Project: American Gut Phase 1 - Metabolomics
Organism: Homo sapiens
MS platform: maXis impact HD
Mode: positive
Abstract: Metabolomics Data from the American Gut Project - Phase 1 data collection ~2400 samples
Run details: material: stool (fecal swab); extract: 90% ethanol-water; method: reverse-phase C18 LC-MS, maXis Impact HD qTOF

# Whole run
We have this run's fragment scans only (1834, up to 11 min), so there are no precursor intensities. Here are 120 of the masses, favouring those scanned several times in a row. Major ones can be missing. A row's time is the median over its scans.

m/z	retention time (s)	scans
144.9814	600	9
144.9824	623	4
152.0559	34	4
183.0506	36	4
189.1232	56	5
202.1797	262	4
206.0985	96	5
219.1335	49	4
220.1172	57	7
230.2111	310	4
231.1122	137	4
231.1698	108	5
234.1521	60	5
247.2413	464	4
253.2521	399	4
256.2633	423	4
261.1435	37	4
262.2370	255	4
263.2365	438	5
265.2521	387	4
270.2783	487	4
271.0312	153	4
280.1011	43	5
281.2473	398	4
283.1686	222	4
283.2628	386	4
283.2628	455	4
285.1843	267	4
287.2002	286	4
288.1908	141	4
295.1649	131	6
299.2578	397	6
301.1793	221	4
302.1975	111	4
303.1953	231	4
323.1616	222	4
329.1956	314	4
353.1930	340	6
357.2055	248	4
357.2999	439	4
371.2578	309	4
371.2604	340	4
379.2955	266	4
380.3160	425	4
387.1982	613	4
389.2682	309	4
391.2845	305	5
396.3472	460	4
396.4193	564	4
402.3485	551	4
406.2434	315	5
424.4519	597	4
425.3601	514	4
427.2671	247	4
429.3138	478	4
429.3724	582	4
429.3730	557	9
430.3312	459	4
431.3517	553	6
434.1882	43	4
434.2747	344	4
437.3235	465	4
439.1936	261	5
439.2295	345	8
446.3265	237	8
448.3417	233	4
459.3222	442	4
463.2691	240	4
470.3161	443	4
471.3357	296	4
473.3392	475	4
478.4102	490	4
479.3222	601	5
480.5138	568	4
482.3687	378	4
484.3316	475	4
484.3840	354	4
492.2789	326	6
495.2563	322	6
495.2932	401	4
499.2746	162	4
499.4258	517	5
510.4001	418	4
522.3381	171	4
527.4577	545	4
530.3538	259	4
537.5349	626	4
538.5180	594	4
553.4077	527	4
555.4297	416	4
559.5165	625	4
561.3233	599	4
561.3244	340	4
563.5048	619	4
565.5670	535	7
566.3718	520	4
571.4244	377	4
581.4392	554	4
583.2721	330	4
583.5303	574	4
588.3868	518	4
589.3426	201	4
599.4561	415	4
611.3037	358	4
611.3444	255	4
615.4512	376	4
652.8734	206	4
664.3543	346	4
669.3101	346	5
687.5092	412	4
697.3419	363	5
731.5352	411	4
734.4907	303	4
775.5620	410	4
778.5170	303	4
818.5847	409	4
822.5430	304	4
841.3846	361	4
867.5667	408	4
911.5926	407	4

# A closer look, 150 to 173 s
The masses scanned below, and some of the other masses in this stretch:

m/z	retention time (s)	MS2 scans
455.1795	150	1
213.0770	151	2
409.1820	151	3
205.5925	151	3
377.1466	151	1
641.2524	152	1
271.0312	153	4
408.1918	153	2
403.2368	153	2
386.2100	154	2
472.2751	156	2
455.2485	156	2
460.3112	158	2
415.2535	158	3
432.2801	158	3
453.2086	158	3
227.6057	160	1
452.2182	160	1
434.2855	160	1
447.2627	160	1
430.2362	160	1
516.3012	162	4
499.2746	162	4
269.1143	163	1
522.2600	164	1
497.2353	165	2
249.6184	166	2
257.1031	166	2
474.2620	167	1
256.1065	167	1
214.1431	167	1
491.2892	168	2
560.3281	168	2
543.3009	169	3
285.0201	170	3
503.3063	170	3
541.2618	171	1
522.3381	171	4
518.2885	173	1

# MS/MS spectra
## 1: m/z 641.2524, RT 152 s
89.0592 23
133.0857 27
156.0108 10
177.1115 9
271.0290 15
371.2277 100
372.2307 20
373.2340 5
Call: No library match. No confident formula. Low-mass fragments fit 133.0857 C6H13O3+, 89.0592 C4H9O2+. Commonly read as 133.0857 (polyethylene glycol unit), 89.0592 (polyethylene glycol unit), though other structures fit.

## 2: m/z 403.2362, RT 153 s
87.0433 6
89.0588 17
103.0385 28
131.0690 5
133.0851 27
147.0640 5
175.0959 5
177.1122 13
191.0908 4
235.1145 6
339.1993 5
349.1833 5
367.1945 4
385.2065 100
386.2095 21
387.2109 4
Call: Likely magnesium adduct ion: MgC14H36N4O6Na+.

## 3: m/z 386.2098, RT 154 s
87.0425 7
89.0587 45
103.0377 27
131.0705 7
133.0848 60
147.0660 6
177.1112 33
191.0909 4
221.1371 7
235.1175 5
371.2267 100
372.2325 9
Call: Likely magnesium adduct ion: MgC13H34N2O9+. A better scan would help confirm this.

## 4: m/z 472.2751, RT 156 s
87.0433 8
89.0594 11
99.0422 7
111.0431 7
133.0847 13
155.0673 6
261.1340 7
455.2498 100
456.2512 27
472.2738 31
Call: Ion formula probably C20H42NO11+. This ion alone may not settle the call.

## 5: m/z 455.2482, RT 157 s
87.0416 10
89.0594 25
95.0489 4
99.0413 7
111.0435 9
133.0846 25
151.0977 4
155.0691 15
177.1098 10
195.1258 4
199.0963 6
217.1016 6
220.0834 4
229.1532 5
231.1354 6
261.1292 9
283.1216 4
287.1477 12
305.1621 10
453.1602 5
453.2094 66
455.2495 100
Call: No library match. No confident formula. Low-mass fragments fit 111.0435 C6H7O2+, 95.0489 C6H7O+, 89.0594 C4H9O2+. Commonly read as 89.0594 (polyethylene glycol unit), though other structures fit.

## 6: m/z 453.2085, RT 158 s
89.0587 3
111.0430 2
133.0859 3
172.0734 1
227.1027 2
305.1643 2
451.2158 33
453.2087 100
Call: The ion is C18H38KO10+. This ion alone may not settle the call.

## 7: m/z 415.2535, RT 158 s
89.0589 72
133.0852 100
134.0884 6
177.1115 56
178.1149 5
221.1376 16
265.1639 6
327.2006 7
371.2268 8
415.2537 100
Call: Level 2: Nonaethylene glycol | C18H38O10 | [M+H]+ | OCCOCCOCCOCCOCCOCCOCCOCCOCCO. Class: Organooxygen compounds.
Peak assignments: 89.0589: C4H9O2+ from *CCOCCO; 133.0852: C6H13O3+ from *CCOCCOCCO; 177.1115: C8H17O4+ from *CCOCCOCCOCCO; 221.1376: C10H21O5+ from *CCOCCOCCOCCOCCO; 265.1639: C12H25O6+ from *CCOCCOCCOCCOCCOCCO; 327.2006: C14H31O8+ from *OCCOCCOCCOCCOCCOCCOCCO; 371.2268: C16H35O9+ loss of C2H4O; 415.2537: C18H39O10+ precursor

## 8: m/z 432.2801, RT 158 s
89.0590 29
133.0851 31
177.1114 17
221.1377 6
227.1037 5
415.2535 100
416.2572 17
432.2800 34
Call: Comes out with scan 7, and together they fit one molecule, C18H38O10, as [M+H]+ there and [M+NH4]+ here. Likely Nonaethylene glycol, OCCOCCOCCOCCOCCOCCOCCOCCOCCO (C18H38O10, [M+NH4]+). Likely class: Organooxygen compounds.
Peak assignments: 89.0590: C4H9O2+ from *CCOCCO; 133.0851: C6H13O3+ from *CCOCCOCCO; 177.1114: C8H17O4+ from *CCOCCOCCOCCO; 221.1377: C10H21O5+ from *CCOCCOCCOCCOCCO; 415.2535: C18H39O10+ loss of NH3; 432.2800: C18H42NO10+ precursor
Possible structures for C18H38O10 [M+NH4]+ (probability): Nonaethylene glycol, OCCOCCOCCOCCOCCOCCOCCOCCOCCO: 87%; none of these: 13%

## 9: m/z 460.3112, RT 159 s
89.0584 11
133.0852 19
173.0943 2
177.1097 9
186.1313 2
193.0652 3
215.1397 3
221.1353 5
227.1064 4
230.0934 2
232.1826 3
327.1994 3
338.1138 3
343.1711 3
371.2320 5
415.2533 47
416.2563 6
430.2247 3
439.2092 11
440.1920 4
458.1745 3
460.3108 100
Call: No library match. No confident formula. Mass differences fit C2H7N to 415.2533. Low-mass fragments fit 89.0584 C4H9O2+. Commonly read as 89.0584 (polyethylene glycol unit), though other structures fit.

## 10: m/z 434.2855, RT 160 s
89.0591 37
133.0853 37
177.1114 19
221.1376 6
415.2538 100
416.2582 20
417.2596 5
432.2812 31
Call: Tentatively Nonaethylene glycol, OCCOCCOCCOCCOCCOCCOCCOCCOCCO (C18H38O10, [M+NH4]+). What was isolated is the M+2 isotope of that ion.

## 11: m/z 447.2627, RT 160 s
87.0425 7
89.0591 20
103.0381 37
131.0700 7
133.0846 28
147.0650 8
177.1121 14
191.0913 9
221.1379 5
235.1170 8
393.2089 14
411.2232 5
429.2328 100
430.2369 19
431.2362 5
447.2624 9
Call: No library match. No confident formula. Low-mass fragments fit 131.0700 C6H11O3+, 103.0381 C4H7O3+, 89.0591 C4H9O2+. Commonly read as 89.0591 (polyethylene glycol unit), though other structures fit.

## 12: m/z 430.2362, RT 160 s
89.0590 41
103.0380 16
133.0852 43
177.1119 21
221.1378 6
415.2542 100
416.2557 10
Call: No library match. No confident formula. Low-mass fragments fit 103.0380 C4H7O3+, 89.0590 C4H9O2+. Commonly read as 89.0590 (polyethylene glycol unit), though other structures fit.

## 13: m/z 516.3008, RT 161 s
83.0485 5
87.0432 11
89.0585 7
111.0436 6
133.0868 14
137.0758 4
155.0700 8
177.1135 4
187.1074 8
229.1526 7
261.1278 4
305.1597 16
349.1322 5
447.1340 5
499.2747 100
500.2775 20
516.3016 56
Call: C22H46NO12+; most likely C22H42O12 as [M+NH4]+. No structure assigned.
Peak assignments: 83.0485: C5H7O+; 87.0432: C4H7O2+; 89.0585: C4H9O2+; 111.0436: C6H7O2+; 155.0700: C8H11O3+; 349.1322: C11H25O12+ loss of C11H21N; 499.2747: C22H43O12+ loss of NH3; 516.3016: C22H46NO12+ precursor
Possible structures for C22H42O12 [M+NH4]+ (probability): OCCOCCOCCOCCOC1COC2C(OCCOCCOCCOCCO)COC12: 46%; O=C(CCCCC(=O)OCCOCCOCCOCCO)OCCOCCOCCOCCO: 7%; none of these: 47%

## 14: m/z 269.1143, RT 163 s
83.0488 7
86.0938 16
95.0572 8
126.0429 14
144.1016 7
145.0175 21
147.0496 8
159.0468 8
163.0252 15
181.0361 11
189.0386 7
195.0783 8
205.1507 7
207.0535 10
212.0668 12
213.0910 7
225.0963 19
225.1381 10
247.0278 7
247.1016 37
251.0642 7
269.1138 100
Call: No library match. No confident formula. Low-mass fragments fit 144.1016 C7H14NO2+, 83.0488 C5H7O+.

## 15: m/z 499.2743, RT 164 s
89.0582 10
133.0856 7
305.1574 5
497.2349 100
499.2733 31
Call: Appears at about the same time as scan 13, and the two masses fit one molecule, C22H42O12, as [M+NH4]+ there and [M+H]+ here. So this ion is probably C22H43O12+.

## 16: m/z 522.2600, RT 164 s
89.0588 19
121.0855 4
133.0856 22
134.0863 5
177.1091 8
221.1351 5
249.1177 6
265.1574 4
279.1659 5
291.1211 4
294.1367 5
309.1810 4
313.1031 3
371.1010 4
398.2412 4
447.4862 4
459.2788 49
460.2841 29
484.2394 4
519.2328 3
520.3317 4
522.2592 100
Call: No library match. No confident formula. Low-mass fragments fit 133.0856 C6H13O3+, 121.0855 C5H13O3+, 89.0588 C4H9O2+. Commonly read as 133.0856 (polyethylene glycol unit), 89.0588 (polyethylene glycol unit), though other structures fit.

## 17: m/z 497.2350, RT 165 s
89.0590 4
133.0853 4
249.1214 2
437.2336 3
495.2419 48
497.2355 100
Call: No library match. No confident formula. Low-mass fragments fit 133.0853 C6H13O3+, 89.0590 C4H9O2+.

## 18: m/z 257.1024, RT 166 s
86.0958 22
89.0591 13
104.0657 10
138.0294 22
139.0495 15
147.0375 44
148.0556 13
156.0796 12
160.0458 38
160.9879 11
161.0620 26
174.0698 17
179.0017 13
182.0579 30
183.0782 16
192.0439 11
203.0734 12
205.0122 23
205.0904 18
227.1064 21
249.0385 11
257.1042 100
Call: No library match. No confident formula. Low-mass fragments fit 156.0796 C11H10N+, 89.0591 C4H9O2+, 86.0958 C5H12N+. Commonly read as 89.0591 (polyethylene glycol unit), 86.0958 (leucine or isoleucine immonium), though other structures fit.

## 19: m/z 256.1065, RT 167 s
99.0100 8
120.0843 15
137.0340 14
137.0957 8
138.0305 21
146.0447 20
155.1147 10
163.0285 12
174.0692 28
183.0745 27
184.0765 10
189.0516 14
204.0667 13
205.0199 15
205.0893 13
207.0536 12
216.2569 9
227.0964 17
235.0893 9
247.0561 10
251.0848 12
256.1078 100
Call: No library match. No confident formula. Low-mass fragments fit 137.0957 C9H13O+.

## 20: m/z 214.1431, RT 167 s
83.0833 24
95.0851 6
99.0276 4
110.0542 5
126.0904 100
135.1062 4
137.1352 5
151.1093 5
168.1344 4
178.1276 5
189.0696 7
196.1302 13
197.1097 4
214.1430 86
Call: The ion is C11H20NO3+. A better scan would help confirm this.
Peak assignments: 95.0851: C7H11+ loss of C4H9NO3; 126.0904: C7H12NO+ loss of C4H8O2; 214.1430: C11H20NO3+ precursor

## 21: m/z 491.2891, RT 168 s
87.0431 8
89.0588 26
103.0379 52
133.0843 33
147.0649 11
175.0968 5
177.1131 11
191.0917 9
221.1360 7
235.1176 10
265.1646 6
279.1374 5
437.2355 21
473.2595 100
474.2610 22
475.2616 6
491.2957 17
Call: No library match. No confident formula. Low-mass fragments fit 103.0379 C4H7O3+, 89.0588 C4H9O2+, 87.0431 C4H7O2+. Commonly read as 89.0588 (polyethylene glycol unit), though other structures fit.

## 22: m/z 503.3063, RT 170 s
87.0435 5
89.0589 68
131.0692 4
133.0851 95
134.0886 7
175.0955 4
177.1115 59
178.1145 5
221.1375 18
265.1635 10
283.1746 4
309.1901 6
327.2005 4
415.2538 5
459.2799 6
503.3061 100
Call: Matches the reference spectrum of undecaethylene glycol. Formula C22H46O12, ion [M+H]+, structure C(COCCOCCO)OCCOCCOCCOCCOCCOCCOCCOCCO. (Organic oxygen compounds / Organooxygen compounds).
Peak assignments: 87.0435: C4H7O2+; 89.0589: C4H9O2+ from *CCOCCO; 131.0692: C6H11O3+; 133.0851: C6H13O3+ from *CCOCCOCCO; 175.0955: C8H15O4+; 177.1115: C8H17O4+ from *CCOCCOCCOCCO; 221.1375: C10H21O5+ from *CCOCCOCCOCCOCCO; 265.1635: C12H25O6+ from *CCOCCOCCOCCOCCOCCO; 283.1746: C12H27O7+ from *OCCOCCOCCOCCOCCOCCO; 327.2005: C14H31O8+ from *OCCOCCOCCOCCOCCOCCOCCO; 503.3061: C22H47O12+ precursor

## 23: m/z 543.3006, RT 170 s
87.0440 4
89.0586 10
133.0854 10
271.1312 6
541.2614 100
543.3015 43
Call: Ion formula probably C24H47O13+. Some main peaks are unassigned, so the spectrum may be mixed.

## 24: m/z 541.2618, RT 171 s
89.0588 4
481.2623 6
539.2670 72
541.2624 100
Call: Appears at about the same time as scan 22, and the two masses fit one molecule, C22H46O12, as [M+H]+ there and [M+K]+ here. The ion is then C22H46KO12+.

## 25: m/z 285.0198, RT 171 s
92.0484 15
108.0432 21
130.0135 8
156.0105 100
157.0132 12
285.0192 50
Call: Likely Sulfachloropyridazine, Nc1ccc(S(=O)(=O)Nc2ccc(Cl)nn2)cc1 (C10H9ClN4O2S, [M+H]+). Likely class: Benzene and substituted derivatives.
Peak assignments: 92.0484: C6H6N+ from *c1ccc(N)cc1; 108.0432: C6H6NO+ loss of C4H4ClN3OS; 156.0105: C6H6NO2S+ from *S(=O)(=O)c1ccc(N)cc1; 285.0192: C10H10ClN4O2S+ precursor
Possible structures for C10H9ClN4O2S [M+H]+ (probability): Sulfachloropyridazine, Nc1ccc(S(=O)(=O)Nc2ccc(Cl)nn2)cc1: 89%; Sulfaclozine, Nc1ccc(S(=O)(=O)Nc2cncc(Cl)n2)cc1: 4%; none of these: 7%

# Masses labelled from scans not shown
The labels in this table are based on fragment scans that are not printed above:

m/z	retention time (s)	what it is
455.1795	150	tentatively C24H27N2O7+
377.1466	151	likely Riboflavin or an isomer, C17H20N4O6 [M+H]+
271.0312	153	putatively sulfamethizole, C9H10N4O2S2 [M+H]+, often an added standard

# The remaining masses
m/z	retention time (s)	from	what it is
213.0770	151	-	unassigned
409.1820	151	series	likely an ethoxylated polymer, in a series 44.026 Da apart in neutral mass
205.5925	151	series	likely an ethoxylated polymer, in a series 44.026 Da apart in neutral mass
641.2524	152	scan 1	unassigned
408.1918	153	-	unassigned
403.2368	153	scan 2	probably a magnesium adduct ion, in a PEG-type series, so probably a contaminant
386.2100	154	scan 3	probably a magnesium adduct ion, in a PEG-type series, so probably a contaminant
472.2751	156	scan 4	tentatively C20H42NO11+
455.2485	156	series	likely an ethoxylated polymer, in a series 44.026 Da apart in neutral mass
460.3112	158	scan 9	unassigned
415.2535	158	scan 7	putatively Nonaethylene glycol, C18H38O10 [M+H]+, usually a lab contaminant
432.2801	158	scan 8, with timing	probably [M+NH4]+ of the molecule that gives 415.2535 (putatively Nonaethylene glycol), usually a lab contaminant
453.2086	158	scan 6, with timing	probably [M+K]+ of the molecule that gives 415.2535 (putatively Nonaethylene glycol), usually a lab contaminant
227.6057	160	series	likely an ethoxylated polymer, in a series 44.026 Da apart in neutral mass
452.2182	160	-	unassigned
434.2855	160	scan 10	perhaps an isotope peak of C18H42NO10+
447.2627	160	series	likely an ethoxylated polymer, in a series 44.026 Da apart in neutral mass
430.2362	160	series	likely an ethoxylated polymer, in a series 44.026 Da apart in neutral mass
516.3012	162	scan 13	probably C22H42O12 [M+NH4]+
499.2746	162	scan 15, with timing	probably [M+H]+ of the molecule that gives 516.3012 (C22H42O12)
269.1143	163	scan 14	unassigned
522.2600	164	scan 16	unassigned
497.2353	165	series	likely an ethoxylated polymer, in a series 44.026 Da apart in neutral mass
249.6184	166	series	likely an ethoxylated polymer, in a series 44.026 Da apart in neutral mass
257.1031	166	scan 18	unassigned
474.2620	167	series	likely an ethoxylated polymer, in a series 44.026 Da apart in neutral mass
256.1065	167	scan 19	unassigned
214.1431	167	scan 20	probably C11H20NO3+
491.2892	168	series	likely an ethoxylated polymer, in a series 44.026 Da apart in neutral mass
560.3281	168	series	likely an ethoxylated polymer, in a series 44.026 Da apart in neutral mass
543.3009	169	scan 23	tentatively C24H47O13+ (the spectrum may be mixed), in a PEG-type series, so probably a contaminant
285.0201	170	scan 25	likely Sulfachloropyridazine, C10H9ClN4O2S [M+H]+, often an added standard
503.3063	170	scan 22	putatively undecaethylene glycol, C22H46O12 [M+H]+, usually a lab contaminant
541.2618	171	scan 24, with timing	probably [M+K]+ of the molecule that gives 503.3063 (putatively undecaethylene glycol), usually a lab contaminant
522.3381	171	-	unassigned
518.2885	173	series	likely an ethoxylated polymer, in a series 44.026 Da apart in neutral mass

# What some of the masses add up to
- At 158 s, 3 masses probably come from one molecule, putatively Nonaethylene glycol (C18H38O10), usually a lab contaminant: 415.2535 [M+H]+, 432.2801 [M+NH4]+ and 453.2086 [M+K]+.
- At 162 s, 2 masses probably come from one molecule, C22H42O12: 516.3012 [M+NH4]+ and 499.2746 [M+H]+.
- At 170 s, 2 masses probably come from one molecule, putatively undecaethylene glycol (C22H46O12), usually a lab contaminant: 503.3063 [M+H]+ and 541.2618 [M+K]+.